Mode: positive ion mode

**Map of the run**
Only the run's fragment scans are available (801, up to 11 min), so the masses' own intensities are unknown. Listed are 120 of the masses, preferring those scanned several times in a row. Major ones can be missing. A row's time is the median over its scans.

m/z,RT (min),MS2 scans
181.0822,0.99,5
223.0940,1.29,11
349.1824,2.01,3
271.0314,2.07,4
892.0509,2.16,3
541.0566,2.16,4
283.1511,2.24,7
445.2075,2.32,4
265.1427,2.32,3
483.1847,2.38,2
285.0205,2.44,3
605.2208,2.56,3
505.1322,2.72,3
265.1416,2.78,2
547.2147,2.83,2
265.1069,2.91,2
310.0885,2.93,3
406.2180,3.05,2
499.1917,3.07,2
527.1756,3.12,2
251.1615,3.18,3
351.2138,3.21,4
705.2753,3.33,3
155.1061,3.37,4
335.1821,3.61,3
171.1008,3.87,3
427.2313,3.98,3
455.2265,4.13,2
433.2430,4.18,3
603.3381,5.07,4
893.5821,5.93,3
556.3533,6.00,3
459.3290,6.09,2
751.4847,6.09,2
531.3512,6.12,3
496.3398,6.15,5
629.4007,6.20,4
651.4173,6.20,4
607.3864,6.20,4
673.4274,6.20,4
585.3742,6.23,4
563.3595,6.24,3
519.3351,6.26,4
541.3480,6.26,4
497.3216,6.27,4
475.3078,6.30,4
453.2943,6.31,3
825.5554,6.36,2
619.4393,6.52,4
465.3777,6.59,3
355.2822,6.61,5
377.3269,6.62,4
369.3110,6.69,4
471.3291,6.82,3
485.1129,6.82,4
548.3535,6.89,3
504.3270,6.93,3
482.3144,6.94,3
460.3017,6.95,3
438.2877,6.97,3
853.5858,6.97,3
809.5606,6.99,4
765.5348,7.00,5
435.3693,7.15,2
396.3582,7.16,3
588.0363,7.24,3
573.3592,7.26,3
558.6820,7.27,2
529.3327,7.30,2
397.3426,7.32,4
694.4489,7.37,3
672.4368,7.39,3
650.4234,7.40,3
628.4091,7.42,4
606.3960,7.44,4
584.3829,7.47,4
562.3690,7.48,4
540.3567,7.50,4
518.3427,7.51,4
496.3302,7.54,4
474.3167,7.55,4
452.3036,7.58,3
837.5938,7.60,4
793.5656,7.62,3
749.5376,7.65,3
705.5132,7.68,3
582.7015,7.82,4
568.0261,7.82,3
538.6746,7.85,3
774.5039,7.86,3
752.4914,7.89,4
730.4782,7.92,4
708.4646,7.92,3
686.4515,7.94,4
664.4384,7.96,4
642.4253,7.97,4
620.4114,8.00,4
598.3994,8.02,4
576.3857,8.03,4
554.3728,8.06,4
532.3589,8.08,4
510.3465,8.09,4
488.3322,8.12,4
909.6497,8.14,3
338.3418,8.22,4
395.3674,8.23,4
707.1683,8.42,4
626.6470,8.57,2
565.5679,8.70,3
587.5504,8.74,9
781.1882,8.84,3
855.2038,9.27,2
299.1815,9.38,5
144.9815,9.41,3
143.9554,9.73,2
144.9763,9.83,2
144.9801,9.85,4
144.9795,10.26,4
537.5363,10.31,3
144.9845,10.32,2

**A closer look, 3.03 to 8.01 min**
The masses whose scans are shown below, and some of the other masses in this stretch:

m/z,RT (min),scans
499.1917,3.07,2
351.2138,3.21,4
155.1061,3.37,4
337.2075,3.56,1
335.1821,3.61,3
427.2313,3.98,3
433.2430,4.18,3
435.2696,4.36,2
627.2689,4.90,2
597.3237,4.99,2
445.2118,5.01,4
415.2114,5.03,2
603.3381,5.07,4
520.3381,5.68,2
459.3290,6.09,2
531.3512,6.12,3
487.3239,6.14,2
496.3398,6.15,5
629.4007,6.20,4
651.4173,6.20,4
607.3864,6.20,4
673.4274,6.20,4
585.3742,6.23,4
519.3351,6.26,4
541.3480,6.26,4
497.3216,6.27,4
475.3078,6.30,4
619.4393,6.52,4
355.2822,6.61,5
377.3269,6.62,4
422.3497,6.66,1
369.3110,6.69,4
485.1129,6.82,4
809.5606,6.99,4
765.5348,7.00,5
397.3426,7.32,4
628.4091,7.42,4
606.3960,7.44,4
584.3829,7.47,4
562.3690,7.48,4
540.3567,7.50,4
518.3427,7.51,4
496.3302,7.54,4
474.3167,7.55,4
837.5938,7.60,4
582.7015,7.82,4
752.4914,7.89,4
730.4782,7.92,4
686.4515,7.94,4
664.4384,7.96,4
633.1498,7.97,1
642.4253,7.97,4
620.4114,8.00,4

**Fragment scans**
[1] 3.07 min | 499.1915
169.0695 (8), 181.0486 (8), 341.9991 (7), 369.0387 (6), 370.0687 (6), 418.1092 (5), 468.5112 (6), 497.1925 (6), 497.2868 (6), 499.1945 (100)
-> Ion formula probably C25H32NaO9+. A better scan would help confirm this.

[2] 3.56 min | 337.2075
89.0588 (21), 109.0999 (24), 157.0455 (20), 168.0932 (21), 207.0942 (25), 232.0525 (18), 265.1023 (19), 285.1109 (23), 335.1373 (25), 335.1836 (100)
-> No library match. Formula: undetermined. Fragments with one fitting formula: 89.0588 C4H9O2+. Commonly read as 89.0588 (polyethylene glycol unit), though other structures fit.

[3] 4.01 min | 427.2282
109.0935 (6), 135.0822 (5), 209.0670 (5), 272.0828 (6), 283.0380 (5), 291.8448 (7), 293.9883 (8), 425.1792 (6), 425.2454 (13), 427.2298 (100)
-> Ion formula probably C20H36NaO8+. A better scan would help confirm this.

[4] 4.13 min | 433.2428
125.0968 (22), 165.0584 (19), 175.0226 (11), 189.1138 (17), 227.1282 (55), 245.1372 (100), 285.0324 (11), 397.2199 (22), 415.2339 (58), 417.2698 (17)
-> Ion formula probably C21H37O9+.
Fragment ions: m/z 397.2199 C21H33O7+; m/z 245.1372 C12H21O5+; m/z 227.1282 C12H19O4+; m/z 175.0226 C6H7O6+; m/z 125.0968 C8H13O+

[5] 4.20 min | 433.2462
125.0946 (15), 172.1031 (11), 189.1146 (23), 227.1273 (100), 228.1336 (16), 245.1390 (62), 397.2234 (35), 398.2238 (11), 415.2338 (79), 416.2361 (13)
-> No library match. Formula: undetermined. Losses from the precursor: H2O to 415.2338, 2 H2O to 397.2234.

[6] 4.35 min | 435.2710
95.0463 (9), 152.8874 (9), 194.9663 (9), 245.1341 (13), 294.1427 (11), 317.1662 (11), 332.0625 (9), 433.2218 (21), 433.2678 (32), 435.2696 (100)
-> Ion formula probably C23H40NaO6+. A better scan would help confirm this.

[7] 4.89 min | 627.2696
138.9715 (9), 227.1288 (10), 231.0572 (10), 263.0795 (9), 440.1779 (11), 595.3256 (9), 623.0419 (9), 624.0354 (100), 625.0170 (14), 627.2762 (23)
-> Ion formula probably C36H39N2O8+. Another ion of the same compound would help confirm this. Much of the strong signal is not assigned to this ion.

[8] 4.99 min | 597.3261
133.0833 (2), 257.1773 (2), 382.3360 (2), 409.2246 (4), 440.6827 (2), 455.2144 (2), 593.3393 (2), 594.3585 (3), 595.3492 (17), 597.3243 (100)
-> Ion formula probably C29H50NaO11+. A better scan would help confirm this.

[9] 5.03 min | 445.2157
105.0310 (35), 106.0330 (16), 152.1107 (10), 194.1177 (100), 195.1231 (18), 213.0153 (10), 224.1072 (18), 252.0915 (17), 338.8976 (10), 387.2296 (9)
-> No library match. Formula: undetermined.

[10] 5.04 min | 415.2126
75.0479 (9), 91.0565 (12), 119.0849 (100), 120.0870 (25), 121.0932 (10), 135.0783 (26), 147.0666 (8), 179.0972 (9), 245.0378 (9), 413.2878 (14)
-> Ion formula probably C24H31O6+. Estimated probability 0.60.
Fragment ions: m/z 119.0849 C9H11+

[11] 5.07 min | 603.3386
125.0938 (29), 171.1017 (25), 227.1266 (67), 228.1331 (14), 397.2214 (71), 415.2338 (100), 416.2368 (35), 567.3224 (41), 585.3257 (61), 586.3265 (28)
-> Ion formula probably C30H51O12+. Another ion of the same compound would help confirm this. Estimated probability 0.84.
Fragment ions: m/z 585.3257 C30H49O11+; m/z 415.2338 C21H35O8+; m/z 397.2214 C21H33O7+; m/z 227.1266 C12H19O4+; m/z 171.1017 C9H15O3+

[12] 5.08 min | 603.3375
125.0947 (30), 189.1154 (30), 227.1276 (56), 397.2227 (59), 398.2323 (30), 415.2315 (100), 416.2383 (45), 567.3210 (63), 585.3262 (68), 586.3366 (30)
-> Ion formula probably C30H51O12+.
Fragment ions: m/z 585.3262 C30H49O11+; m/z 416.2383 C21H36O8+•; m/z 415.2315 C21H35O8+; m/z 397.2227 C21H33O7+; m/z 227.1276 C12H19O4+

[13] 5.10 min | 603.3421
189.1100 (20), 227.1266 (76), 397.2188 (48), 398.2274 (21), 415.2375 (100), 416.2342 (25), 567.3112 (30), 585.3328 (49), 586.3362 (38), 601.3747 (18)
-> Ion formula probably C31H47N4O8+. A better scan would help confirm this.

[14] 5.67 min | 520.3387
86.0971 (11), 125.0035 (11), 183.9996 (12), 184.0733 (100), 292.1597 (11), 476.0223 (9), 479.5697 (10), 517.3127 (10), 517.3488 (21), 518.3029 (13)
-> C26H51NO7P+; most likely C26H50NO7P as [M+H]+. No structure assigned. Estimated probability 0.81. Likely class: Glycerophospholipids.
Fragment ions: m/z 184.0733 C5H15NO4P+; m/z 183.9996 C3H7NO6P+; m/z 86.0971 C5H12N+

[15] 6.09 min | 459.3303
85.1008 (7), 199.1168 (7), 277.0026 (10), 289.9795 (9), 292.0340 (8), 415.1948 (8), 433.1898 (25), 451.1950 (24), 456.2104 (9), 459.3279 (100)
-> Ion formula probably C23H48NaO7+. Another ion of the same compound would help confirm this.

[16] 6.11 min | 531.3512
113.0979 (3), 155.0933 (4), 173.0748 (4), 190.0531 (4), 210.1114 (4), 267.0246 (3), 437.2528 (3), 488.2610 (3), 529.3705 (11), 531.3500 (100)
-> Ion formula probably C26H52NaO9+. Another ion of the same compound would help confirm this.

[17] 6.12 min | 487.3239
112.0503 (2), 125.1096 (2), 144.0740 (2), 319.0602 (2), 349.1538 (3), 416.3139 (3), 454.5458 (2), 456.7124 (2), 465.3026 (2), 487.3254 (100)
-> Ion formula probably C24H48NaO8+. Another ion of the same compound would help confirm this.

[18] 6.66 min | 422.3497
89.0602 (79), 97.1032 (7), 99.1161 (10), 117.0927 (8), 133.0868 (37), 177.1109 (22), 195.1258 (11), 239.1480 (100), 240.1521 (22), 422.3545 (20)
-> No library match. Formula: undetermined. Fragments with one fitting formula: 99.1161 C7H15+, 89.0602 C4H9O2+. Commonly read as 89.0602 (polyethylene glycol unit), though other structures fit.

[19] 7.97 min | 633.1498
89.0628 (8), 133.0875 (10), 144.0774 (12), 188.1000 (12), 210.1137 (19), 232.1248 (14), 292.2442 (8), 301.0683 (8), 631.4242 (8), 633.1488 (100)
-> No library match. Formula: undetermined.

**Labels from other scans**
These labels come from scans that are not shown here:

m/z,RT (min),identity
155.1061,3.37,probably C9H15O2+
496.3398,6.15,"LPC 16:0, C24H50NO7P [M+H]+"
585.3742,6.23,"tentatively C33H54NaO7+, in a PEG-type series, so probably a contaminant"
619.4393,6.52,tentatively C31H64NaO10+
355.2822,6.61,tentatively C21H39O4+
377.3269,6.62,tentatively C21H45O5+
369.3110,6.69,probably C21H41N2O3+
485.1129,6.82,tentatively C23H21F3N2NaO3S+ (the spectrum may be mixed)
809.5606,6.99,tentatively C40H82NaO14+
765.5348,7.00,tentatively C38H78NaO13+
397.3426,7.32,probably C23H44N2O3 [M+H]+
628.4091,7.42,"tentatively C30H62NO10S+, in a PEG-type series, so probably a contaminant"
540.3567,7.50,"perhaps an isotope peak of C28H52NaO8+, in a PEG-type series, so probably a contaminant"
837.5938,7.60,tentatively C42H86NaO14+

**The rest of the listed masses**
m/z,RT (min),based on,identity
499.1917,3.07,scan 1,tentatively C25H32NaO9+
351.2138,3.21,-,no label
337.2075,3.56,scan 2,no label
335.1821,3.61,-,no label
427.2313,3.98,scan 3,tentatively C20H36NaO8+
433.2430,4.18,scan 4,tentatively C21H37O9+
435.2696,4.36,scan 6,tentatively C23H40NaO6+
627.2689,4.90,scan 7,tentatively C36H39N2O8+ (the spectrum may be mixed)
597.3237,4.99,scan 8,tentatively C29H50NaO11+
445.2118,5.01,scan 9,no label
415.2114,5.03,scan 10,tentatively C24H31O6+
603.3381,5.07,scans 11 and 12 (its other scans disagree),tentatively C30H51O12+
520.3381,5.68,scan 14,probably C26H50NO7P [M+H]+
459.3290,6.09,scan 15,"tentatively C23H48NaO7+, in a PEG-type series, so probably a contaminant"
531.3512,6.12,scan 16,tentatively C26H52NaO9+
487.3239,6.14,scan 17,tentatively C24H48NaO8+
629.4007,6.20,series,"probably a PEG-type polymer or detergent, in a series with steps of C2H4O"
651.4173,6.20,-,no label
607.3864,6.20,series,"probably a PEG-type polymer or detergent, in a series with steps of C2H4O"
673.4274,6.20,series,"probably a PEG-type polymer or detergent, in a series with steps of C2H4O"
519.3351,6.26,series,"probably a PEG-type polymer or detergent, in a series with steps of C2H4O"
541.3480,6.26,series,"probably a PEG-type polymer or detergent, in a series with steps of C2H4O"
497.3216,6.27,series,"probably a PEG-type polymer or detergent, in a series with steps of C2H4O"
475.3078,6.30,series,"probably a PEG-type polymer or detergent, in a series with steps of C2H4O"
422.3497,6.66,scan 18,no label
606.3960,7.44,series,"probably a PEG-type polymer or detergent, in a series with steps of C2H4O"
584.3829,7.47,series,"probably a PEG-type polymer or detergent, in a series with steps of C2H4O"
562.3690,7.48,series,"probably a PEG-type polymer or detergent, in a series with steps of C2H4O"
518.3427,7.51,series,"probably a PEG-type polymer or detergent, in a series with steps of C2H4O"
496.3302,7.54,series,"probably a PEG-type polymer or detergent, in a series with steps of C2H4O"
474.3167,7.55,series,"probably a PEG-type polymer or detergent, in a series with steps of C2H4O"
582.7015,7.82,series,"probably a PEG-type polymer or detergent, in a series with steps of C2H4O"
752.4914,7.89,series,"probably a PEG-type polymer or detergent, in a series with steps of C2H4O"
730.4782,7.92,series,"probably a PEG-type polymer or detergent, in a series with steps of C2H4O"
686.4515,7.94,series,"probably a PEG-type polymer or detergent, in a series with steps of C2H4O"
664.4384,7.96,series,"probably a PEG-type polymer or detergent, in a series with steps of C2H4O"
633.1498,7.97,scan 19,no label
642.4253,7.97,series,"probably a PEG-type polymer or detergent, in a series with steps of C2H4O"
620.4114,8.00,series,"probably a PEG-type polymer or detergent, in a series with steps of C2H4O"